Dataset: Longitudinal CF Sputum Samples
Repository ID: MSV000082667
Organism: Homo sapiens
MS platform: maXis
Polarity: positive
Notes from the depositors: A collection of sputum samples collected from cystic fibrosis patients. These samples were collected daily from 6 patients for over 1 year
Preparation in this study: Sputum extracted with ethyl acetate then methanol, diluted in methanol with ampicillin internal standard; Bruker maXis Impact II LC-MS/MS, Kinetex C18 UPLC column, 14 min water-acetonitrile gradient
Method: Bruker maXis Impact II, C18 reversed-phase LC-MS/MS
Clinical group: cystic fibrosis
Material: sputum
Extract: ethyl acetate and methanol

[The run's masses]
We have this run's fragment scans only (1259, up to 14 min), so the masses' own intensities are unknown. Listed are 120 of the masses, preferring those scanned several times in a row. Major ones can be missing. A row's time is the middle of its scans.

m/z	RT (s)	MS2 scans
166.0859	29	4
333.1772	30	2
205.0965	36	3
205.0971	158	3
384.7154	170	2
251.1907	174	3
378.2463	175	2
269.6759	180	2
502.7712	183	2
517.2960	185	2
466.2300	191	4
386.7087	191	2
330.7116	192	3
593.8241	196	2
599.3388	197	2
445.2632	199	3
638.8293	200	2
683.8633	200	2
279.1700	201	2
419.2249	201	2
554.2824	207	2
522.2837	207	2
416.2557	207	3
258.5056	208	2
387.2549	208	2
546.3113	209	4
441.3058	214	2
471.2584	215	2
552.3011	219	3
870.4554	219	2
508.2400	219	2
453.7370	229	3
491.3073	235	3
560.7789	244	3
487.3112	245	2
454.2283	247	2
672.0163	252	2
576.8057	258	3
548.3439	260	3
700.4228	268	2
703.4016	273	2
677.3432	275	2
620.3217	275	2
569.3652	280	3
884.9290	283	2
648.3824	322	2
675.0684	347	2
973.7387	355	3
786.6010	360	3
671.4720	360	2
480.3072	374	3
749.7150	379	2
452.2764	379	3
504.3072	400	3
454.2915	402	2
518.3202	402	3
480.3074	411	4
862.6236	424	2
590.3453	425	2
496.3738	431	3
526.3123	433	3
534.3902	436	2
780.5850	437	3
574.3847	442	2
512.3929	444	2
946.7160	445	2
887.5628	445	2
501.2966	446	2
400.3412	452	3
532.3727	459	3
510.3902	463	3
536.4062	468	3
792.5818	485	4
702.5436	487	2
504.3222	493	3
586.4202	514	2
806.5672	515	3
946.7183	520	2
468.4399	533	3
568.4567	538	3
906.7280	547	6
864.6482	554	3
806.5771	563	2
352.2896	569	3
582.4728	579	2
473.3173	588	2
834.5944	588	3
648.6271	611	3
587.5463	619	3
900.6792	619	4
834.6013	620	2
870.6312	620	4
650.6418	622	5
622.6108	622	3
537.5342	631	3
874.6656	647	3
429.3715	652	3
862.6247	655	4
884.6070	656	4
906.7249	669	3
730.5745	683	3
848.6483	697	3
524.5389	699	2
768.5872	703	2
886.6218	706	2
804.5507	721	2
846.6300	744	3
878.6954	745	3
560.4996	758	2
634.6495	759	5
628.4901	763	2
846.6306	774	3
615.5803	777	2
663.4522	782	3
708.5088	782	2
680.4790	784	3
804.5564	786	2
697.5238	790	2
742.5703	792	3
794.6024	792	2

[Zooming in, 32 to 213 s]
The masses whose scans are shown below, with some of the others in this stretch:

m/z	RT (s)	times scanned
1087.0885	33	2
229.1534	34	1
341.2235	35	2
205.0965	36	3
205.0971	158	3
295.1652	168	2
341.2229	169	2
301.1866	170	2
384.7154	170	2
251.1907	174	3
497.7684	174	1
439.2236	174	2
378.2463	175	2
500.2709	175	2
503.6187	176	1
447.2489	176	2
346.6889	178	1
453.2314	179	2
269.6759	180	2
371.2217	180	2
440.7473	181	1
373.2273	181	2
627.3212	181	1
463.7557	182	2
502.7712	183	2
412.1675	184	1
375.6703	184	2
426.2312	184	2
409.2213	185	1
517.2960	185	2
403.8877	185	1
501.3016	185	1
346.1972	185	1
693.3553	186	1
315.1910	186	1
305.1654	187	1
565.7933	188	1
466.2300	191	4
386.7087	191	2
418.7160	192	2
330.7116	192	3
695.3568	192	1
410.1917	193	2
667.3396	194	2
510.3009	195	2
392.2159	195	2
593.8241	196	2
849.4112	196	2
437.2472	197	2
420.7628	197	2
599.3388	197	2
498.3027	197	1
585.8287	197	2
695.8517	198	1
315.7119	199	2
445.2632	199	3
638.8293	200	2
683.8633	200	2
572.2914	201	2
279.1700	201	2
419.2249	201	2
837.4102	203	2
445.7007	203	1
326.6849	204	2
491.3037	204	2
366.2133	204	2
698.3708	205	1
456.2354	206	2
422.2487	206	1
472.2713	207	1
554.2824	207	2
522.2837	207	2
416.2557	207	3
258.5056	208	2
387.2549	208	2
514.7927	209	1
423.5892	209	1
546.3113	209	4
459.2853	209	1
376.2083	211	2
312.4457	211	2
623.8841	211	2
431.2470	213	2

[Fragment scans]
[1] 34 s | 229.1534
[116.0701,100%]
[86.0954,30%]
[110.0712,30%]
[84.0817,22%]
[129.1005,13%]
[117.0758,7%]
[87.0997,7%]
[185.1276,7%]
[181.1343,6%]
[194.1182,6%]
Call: Best ion formula, uncertain: C11H21N2O3+. May be an in-source fragment. (p = 0.70).
Fragment ions: 194.1182 = C11H16NO2+ (H2O + NH3 lost); 185.1276 = C9H17N2O2+ (C2H4O lost); 181.1343 = C10H17N2O+ (CH4O2 lost); 116.0701 = C5H10NO2+; 86.0954 = C5H12N+; 84.0817 = C5H10N+

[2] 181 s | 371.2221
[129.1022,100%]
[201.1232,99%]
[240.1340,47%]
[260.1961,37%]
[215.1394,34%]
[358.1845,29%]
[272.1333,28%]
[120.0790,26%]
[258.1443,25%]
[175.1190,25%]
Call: Fragments with one fitting formula: 129.1022 C6H13N2O+.

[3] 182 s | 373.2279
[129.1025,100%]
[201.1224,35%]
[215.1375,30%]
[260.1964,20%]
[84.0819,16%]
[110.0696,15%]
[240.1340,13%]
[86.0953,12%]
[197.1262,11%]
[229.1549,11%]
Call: Fragments with one fitting formula: 129.1025 C6H13N2O+.

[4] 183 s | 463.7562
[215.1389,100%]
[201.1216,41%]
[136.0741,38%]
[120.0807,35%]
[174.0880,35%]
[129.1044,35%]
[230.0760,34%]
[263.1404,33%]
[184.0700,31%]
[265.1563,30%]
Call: Fragments with one fitting formula: 120.0807 C8H10N+. Commonly read as 120.0807 (phenylalanine immonium), though other structures fit.

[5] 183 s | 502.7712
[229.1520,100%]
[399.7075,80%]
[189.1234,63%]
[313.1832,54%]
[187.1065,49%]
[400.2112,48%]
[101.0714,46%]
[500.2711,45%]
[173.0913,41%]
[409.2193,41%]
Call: Fragments with one fitting formula: 173.0913 C7H13N2O3+, 101.0714 C4H9N2O+.

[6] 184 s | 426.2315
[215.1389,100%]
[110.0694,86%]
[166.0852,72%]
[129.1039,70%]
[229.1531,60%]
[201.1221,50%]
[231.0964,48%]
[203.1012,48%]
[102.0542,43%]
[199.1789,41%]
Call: Fragments with one fitting formula: 102.0542 C4H8NO2+.

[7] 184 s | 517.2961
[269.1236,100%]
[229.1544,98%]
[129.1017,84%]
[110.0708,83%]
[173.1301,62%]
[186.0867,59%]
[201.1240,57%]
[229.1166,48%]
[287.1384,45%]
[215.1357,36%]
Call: C22H41N6O8+; most likely C22H40N6O8 as [M+H]+. No structure assigned. This scan alone may not settle the call. (p = 0.81).
Fragment ions: 229.1544 = C11H21N2O3+; 229.1166 = C8H15N5O3+•; 201.1240 = C9H17N2O3+; 186.0867 = C7H12N3O3+; 129.1017 = C6H13N2O+; 110.0708 = C5H8N3+

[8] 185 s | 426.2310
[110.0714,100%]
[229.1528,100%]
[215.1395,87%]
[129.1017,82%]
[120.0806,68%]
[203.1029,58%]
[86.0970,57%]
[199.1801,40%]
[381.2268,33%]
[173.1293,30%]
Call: Fragments with one fitting formula: 120.0806 C8H10N+, 86.0970 C5H12N+. Commonly read as 120.0806 (phenylalanine immonium), 86.0970 (leucine or isoleucine immonium), though other structures fit.

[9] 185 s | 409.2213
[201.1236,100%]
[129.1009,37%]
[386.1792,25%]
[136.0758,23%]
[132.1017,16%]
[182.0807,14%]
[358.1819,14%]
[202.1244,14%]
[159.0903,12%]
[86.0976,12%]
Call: Fragments with one fitting formula: 136.0758 C8H10NO+. Commonly read as 136.0758 (tyrosine immonium), though other structures fit.

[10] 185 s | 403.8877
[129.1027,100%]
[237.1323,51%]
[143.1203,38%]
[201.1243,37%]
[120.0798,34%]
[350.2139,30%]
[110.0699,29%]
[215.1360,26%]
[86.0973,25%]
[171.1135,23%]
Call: Fragments with one fitting formula: 129.1027 C6H13N2O+, 120.0798 C8H10N+. Commonly read as 120.0798 (phenylalanine immonium), though other structures fit.

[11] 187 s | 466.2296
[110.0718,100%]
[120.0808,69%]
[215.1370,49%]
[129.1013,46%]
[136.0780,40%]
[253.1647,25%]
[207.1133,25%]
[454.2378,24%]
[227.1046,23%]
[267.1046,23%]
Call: C21H32N5O7+; most likely C21H31N5O7 as [M+H]+. No structure assigned. This scan alone may not settle the call. (p = 0.81).
Ranked candidates for C21H31N5O7 [M+H]+: CC(C)C(NC(=O)C(Cc1ccccc1)NC(=O)C(CO)NC(=O)C(N)CC(N)=O)C(=O)O (in silico), p=0.12; other, p=0.88
Fragment ions: 227.1046 = C13H13N3O+•; 207.1133 = C11H15N2O2+; 129.1013 = C6H13N2O+; 120.0808 = C8H10N+; 110.0718 = C5H8N3+

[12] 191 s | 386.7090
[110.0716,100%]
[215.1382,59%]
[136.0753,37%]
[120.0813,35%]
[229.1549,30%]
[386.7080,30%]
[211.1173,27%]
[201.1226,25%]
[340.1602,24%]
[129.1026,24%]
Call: Fragments with one fitting formula: 129.1026 C6H13N2O+, 120.0813 C8H10N+. Commonly read as 120.0813 (phenylalanine immonium), though other structures fit.

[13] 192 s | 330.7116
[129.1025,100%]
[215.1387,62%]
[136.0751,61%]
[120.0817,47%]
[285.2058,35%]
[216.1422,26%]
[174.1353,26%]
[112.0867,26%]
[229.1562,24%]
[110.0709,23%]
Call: Fragments with one fitting formula: 129.1025 C6H13N2O+, 112.0867 C5H10N3+, 110.0709 C5H8N3+. Commonly read as 110.0709 (histidine immonium), though other structures fit.

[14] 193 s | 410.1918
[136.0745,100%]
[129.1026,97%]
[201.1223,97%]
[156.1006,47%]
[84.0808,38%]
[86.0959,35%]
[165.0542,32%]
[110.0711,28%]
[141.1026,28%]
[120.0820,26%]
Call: Ion formula C19H28N3O7+; adduct and structure open. (p = 0.94). Class: Polypeptides.
Fragment ions: 201.1223 = C9H17N2O3+; 165.0542 = C9H9O3+; 141.1026 = C7H13N2O+; 129.1026 = C6H13N2O+; 110.0711 = C5H8N3+; 86.0959 = C5H12N+; 84.0808 = C5H10N+

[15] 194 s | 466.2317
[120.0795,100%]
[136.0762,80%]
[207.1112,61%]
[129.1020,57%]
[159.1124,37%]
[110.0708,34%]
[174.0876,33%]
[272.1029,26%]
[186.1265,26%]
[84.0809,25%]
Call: Fragments with one fitting formula: 136.0762 C8H10NO+, 110.0708 C5H8N3+, 84.0809 C5H10N+. Commonly read as 136.0762 (tyrosine immonium), 110.0708 (histidine immonium), 84.0809 (lysine or pipecolate immonium), though other structures fit.

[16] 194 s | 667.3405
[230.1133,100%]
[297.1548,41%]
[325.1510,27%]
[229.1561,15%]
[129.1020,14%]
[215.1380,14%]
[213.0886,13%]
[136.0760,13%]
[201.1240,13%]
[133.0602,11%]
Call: Fragments with one fitting formula: 136.0760 C8H10NO+.

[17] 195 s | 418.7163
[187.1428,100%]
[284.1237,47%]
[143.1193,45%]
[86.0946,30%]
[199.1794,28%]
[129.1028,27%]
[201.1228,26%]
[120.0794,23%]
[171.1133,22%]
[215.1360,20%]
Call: Fragments with one fitting formula: 129.1028 C6H13N2O+.

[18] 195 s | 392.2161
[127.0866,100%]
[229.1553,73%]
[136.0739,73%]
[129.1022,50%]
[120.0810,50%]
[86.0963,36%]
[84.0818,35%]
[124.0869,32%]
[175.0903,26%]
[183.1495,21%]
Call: C20H30N3O5+; most likely C20H29N3O5 as [M+H]+. No structure assigned. This scan alone may not settle the call. (p = 0.75).
Ranked candidates for C20H29N3O5 [M+H]+: Tyr-Pro-Ile, CCC(C)C(NC(=O)C1CCCN1C(=O)C(N)Cc1ccc(O)cc1)C(=O)O, p=0.15; Tyr-Pro-Leu, CC(C)CC(NC(=O)C1CCCN1C(=O)C(N)Cc1ccc(O)cc1)C(=O)O, p=0.08; other, p=0.77
Fragment ions: 229.1553 = C11H21N2O3+; 183.1495 = C10H19N2O+; 129.1022 = C6H13N2O+; 127.0866 = C6H11N2O+; 124.0869 = C6H10N3+; 120.0810 = C8H10N+; 86.0963 = C5H12N+

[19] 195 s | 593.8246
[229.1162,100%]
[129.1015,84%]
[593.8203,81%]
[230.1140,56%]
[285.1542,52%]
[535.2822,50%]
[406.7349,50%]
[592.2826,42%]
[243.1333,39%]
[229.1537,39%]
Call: Unknown.

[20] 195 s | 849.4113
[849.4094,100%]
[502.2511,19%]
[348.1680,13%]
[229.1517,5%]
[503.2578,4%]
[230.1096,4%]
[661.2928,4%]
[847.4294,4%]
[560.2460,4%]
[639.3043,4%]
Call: No annotation.

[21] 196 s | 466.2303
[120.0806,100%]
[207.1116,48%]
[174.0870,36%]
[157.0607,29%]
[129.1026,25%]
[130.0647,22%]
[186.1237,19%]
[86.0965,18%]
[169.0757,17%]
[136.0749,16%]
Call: C21H32N5O7+; most likely C21H31N5O7 as [M+H]+. No structure assigned. (p = 0.89).
Ranked candidates for C21H31N5O7 [M+H]+: CC(C)C(NC(=O)C(Cc1ccccc1)NC(=O)C(CO)NC(=O)C(N)CC(N)=O)C(=O)O (in silico), p=0.15; other, p=0.85
Fragment ions: 186.1237 = C8H16N3O2+; 174.0870 = C6H12N3O3+; 169.0757 = C11H9N2+; 157.0607 = C6H9N2O3+; 136.0749 = C8H10NO+; 130.0647 = C9H8N+; 129.1026 = C6H13N2O+; 120.0806 = C8H10N+; 86.0965 = C5H12N+

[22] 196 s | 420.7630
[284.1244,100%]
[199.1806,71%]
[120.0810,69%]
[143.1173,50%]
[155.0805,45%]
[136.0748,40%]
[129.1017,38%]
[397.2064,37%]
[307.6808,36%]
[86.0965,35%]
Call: Fragments with one fitting formula: 120.0810 C8H10N+, 86.0965 C5H12N+. Commonly read as 120.0810 (phenylalanine immonium), 86.0965 (leucine or isoleucine immonium), though other structures fit.

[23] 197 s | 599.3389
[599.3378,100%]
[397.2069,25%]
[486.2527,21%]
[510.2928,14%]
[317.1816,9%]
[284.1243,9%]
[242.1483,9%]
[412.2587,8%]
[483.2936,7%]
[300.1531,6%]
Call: C27H47N6O9+; most likely C27H46N6O9 as [M+H]+. No structure assigned. This scan alone may not settle the call. (p = 0.75).
Fragment ions: 599.3378 = C27H47N6O9+ precursor; 510.2928 = C24H40N5O7+ (C3H7NO2 lost); 486.2527 = C21H36N5O8+; 412.2587 = C24H34N3O3+; 397.2069 = C18H29N4O6+; 317.1816 = C13H25N4O5+; 284.1243 = C12H18N3O5+; 242.1483 = C9H18N6O2+•

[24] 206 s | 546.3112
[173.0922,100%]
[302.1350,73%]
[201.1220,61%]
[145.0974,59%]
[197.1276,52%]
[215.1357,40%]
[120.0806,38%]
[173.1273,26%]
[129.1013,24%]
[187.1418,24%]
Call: Best ion formula, uncertain: C24H44N5O9+. (p = 0.65).
Fragment ions: 302.1350 = C12H20N3O6+; 197.1276 = C10H17N2O2+; 173.0922 = C7H13N2O3+; 145.0974 = C6H13N2O2+; 129.1013 = C6H13N2O+; 120.0806 = C8H10N+

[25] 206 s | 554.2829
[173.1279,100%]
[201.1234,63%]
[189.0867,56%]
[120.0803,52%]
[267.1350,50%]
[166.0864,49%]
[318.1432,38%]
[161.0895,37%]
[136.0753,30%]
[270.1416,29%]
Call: Best ion formula, uncertain: C25H40N5O9+. This scan alone may not settle the call. (p = 0.64).
Fragment ions: 318.1432 = C16H20N3O4+; 270.1416 = C7H20N5O6+; 267.1350 = C13H19N2O4+; 201.1234 = C9H17N2O3+; 189.0867 = C7H13N2O4+; 173.1279 = C8H17N2O2+; 166.0864 = C9H12NO2+; 136.0753 = C8H10NO+; 120.0803 = C8H10N+

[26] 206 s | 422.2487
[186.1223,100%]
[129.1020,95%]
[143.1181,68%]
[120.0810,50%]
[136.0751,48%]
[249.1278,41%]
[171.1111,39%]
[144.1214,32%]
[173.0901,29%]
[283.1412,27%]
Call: Fragments with one fitting formula: 143.1181 C7H15N2O+, 120.0810 C8H10N+. Commonly read as 120.0810 (phenylalanine immonium), though other structures fit.

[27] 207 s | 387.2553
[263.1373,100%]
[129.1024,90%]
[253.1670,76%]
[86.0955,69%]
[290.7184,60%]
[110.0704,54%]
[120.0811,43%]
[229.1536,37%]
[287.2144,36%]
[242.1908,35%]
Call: Fragments with one fitting formula: 129.1024 C6H13N2O+, 120.0811 C8H10N+, 110.0704 C5H8N3+, 86.0955 C5H12N+. Commonly read as 120.0811 (phenylalanine immonium), 110.0704 (histidine immonium), 86.0955 (leucine or isoleucine immonium), though other structures fit.

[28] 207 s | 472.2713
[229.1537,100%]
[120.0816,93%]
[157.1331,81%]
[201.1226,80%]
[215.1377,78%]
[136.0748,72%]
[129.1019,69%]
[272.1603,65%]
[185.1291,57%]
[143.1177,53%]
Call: Unassigned.

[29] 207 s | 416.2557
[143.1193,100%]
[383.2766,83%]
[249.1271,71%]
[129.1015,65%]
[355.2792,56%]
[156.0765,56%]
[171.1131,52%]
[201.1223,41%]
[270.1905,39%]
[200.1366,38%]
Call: Fragments with one fitting formula: 156.0765 C6H10N3O2+.

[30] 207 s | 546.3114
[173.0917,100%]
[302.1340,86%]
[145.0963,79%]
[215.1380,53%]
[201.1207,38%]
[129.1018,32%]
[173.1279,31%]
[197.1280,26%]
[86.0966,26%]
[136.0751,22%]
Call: Best ion formula, uncertain: C24H44N5O9+. (p = 0.65).
Fragment ions: 302.1340 = C12H20N3O6+; 215.1380 = C10H19N2O3+; 197.1280 = C10H17N2O2+; 173.1279 = C8H17N2O2+; 173.0917 = C7H13N2O3+; 145.0963 = C6H13N2O2+; 136.0751 = C8H10NO+; 129.1018 = C6H13N2O+; 86.0966 = C5H12N+

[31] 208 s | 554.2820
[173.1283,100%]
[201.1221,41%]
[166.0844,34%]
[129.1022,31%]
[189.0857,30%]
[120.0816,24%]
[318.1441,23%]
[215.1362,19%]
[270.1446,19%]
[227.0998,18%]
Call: C25H40N5O9+; most likely C25H39N5O9 as [M+H]+. No structure assigned. (p = 0.78).
Fragment ions: 318.1441 = C16H20N3O4+; 270.1446 = C12H20N3O4+; 173.1283 = C8H17N2O2+; 166.0844 = C7H10N4O+•; 129.1022 = C6H13N2O+; 120.0816 = C8H10N+

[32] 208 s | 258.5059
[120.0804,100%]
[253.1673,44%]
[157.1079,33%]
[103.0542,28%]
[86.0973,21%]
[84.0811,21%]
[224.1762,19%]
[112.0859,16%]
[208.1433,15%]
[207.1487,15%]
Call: No confident match or formula.

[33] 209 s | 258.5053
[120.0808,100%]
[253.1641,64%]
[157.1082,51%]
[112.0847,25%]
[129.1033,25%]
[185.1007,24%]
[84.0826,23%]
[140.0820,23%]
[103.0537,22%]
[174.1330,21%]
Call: No annotation.

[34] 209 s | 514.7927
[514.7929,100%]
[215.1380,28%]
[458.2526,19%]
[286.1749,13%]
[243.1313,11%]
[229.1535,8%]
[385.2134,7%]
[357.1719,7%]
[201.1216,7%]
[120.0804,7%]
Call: Fragments with one fitting formula: 120.0804 C8H10N+. Commonly read as 120.0804 (phenylalanine immonium), though other structures fit.

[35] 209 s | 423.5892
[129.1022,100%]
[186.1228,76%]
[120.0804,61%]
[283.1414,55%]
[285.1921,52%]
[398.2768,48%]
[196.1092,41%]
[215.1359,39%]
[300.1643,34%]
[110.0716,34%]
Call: Fragments with one fitting formula: 129.1022 C6H13N2O+, 120.0804 C8H10N+. Commonly read as 120.0804 (phenylalanine immonium), though other structures fit.

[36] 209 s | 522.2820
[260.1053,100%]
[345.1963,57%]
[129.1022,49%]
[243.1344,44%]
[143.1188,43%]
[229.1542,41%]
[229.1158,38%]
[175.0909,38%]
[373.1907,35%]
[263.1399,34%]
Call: Fragments with one fitting formula: 129.1022 C6H13N2O+.

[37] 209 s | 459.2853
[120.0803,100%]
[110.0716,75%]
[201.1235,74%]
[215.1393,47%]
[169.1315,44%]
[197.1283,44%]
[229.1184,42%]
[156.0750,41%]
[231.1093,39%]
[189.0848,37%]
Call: Fragments with one fitting formula: 120.0803 C8H10N+. Commonly read as 120.0803 (phenylalanine immonium), though other structures fit.

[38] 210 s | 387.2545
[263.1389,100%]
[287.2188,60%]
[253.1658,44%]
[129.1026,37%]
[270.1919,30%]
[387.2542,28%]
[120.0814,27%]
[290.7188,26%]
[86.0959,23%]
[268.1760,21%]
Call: Fragments with one fitting formula: 129.1026 C6H13N2O+, 120.0814 C8H10N+, 86.0959 C5H12N+. Commonly read as 120.0814 (phenylalanine immonium), 86.0959 (leucine or isoleucine immonium), though other structures fit.

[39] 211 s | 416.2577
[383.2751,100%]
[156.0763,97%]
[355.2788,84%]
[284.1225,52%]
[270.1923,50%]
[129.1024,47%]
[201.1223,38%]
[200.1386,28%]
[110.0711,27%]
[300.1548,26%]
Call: Fragments with one fitting formula: 156.0763 C6H10N3O2+, 129.1024 C6H13N2O+, 110.0711 C5H8N3+. Commonly read as 110.0711 (histidine immonium), though other structures fit.

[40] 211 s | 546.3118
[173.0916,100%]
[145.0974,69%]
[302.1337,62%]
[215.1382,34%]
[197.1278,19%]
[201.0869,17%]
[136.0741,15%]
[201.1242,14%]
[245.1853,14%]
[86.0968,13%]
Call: Best ion formula, uncertain: C24H44N5O9+. (p = 0.65).
Fragment ions: 302.1337 = C12H20N3O6+; 245.1853 = C12H25N2O3+; 215.1382 = C10H19N2O3+; 201.1242 = C9H17N2O3+; 201.0869 = C8H13N2O4+; 197.1278 = C10H17N2O2+; 173.0916 = C7H13N2O3+; 145.0974 = C6H13N2O2+; 136.0741 = C6H8N4+•; 86.0968 = C5H12N+

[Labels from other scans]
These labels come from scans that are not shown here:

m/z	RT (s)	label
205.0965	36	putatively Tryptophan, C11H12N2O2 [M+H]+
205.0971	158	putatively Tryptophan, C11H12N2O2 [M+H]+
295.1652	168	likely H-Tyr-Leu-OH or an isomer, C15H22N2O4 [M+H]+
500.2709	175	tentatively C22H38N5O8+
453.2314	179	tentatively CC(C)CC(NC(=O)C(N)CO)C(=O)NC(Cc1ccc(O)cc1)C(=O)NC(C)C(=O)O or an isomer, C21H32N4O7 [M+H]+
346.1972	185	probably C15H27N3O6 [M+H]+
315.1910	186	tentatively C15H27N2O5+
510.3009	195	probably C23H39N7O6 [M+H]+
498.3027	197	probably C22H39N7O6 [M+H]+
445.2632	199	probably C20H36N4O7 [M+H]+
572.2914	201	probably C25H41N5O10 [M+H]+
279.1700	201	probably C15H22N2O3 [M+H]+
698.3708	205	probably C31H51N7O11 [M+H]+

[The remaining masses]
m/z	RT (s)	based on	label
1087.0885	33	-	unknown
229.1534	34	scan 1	tentatively C11H21N2O3+
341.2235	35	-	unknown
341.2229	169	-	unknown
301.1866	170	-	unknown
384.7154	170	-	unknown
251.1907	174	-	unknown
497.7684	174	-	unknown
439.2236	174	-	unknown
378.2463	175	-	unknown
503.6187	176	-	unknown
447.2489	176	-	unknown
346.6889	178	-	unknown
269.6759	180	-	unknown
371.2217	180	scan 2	unknown
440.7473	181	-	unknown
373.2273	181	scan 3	unknown
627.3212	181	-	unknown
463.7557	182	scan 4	unknown
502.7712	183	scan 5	unknown
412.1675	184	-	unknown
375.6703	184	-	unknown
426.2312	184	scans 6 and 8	unknown
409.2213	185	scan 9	unknown
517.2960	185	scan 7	probably C22H40N6O8 [M+H]+
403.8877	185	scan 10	unknown
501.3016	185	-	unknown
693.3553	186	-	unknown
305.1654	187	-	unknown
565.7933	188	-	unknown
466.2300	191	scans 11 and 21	probably C21H31N5O7 [M+H]+
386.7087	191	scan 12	unknown
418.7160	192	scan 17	unknown
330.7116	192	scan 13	unknown
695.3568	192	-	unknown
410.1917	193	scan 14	C19H28N3O7+
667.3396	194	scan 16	unknown
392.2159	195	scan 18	probably C20H29N3O5 [M+H]+
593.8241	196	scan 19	unknown
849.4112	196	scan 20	unknown
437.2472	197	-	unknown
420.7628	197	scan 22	unknown
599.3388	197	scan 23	probably C27H46N6O9 [M+H]+
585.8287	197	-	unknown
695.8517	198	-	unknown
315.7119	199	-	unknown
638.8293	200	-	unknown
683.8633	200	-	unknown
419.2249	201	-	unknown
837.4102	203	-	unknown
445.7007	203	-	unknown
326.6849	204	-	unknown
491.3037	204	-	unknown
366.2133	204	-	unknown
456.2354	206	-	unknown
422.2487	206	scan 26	unknown
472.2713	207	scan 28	unknown
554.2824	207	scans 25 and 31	probably C25H39N5O9 [M+H]+
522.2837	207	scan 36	unknown
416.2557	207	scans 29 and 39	unknown
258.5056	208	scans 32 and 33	unknown
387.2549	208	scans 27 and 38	unknown
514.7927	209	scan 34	unknown
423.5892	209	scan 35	unknown
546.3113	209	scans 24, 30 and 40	tentatively C24H44N5O9+
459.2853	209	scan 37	unknown
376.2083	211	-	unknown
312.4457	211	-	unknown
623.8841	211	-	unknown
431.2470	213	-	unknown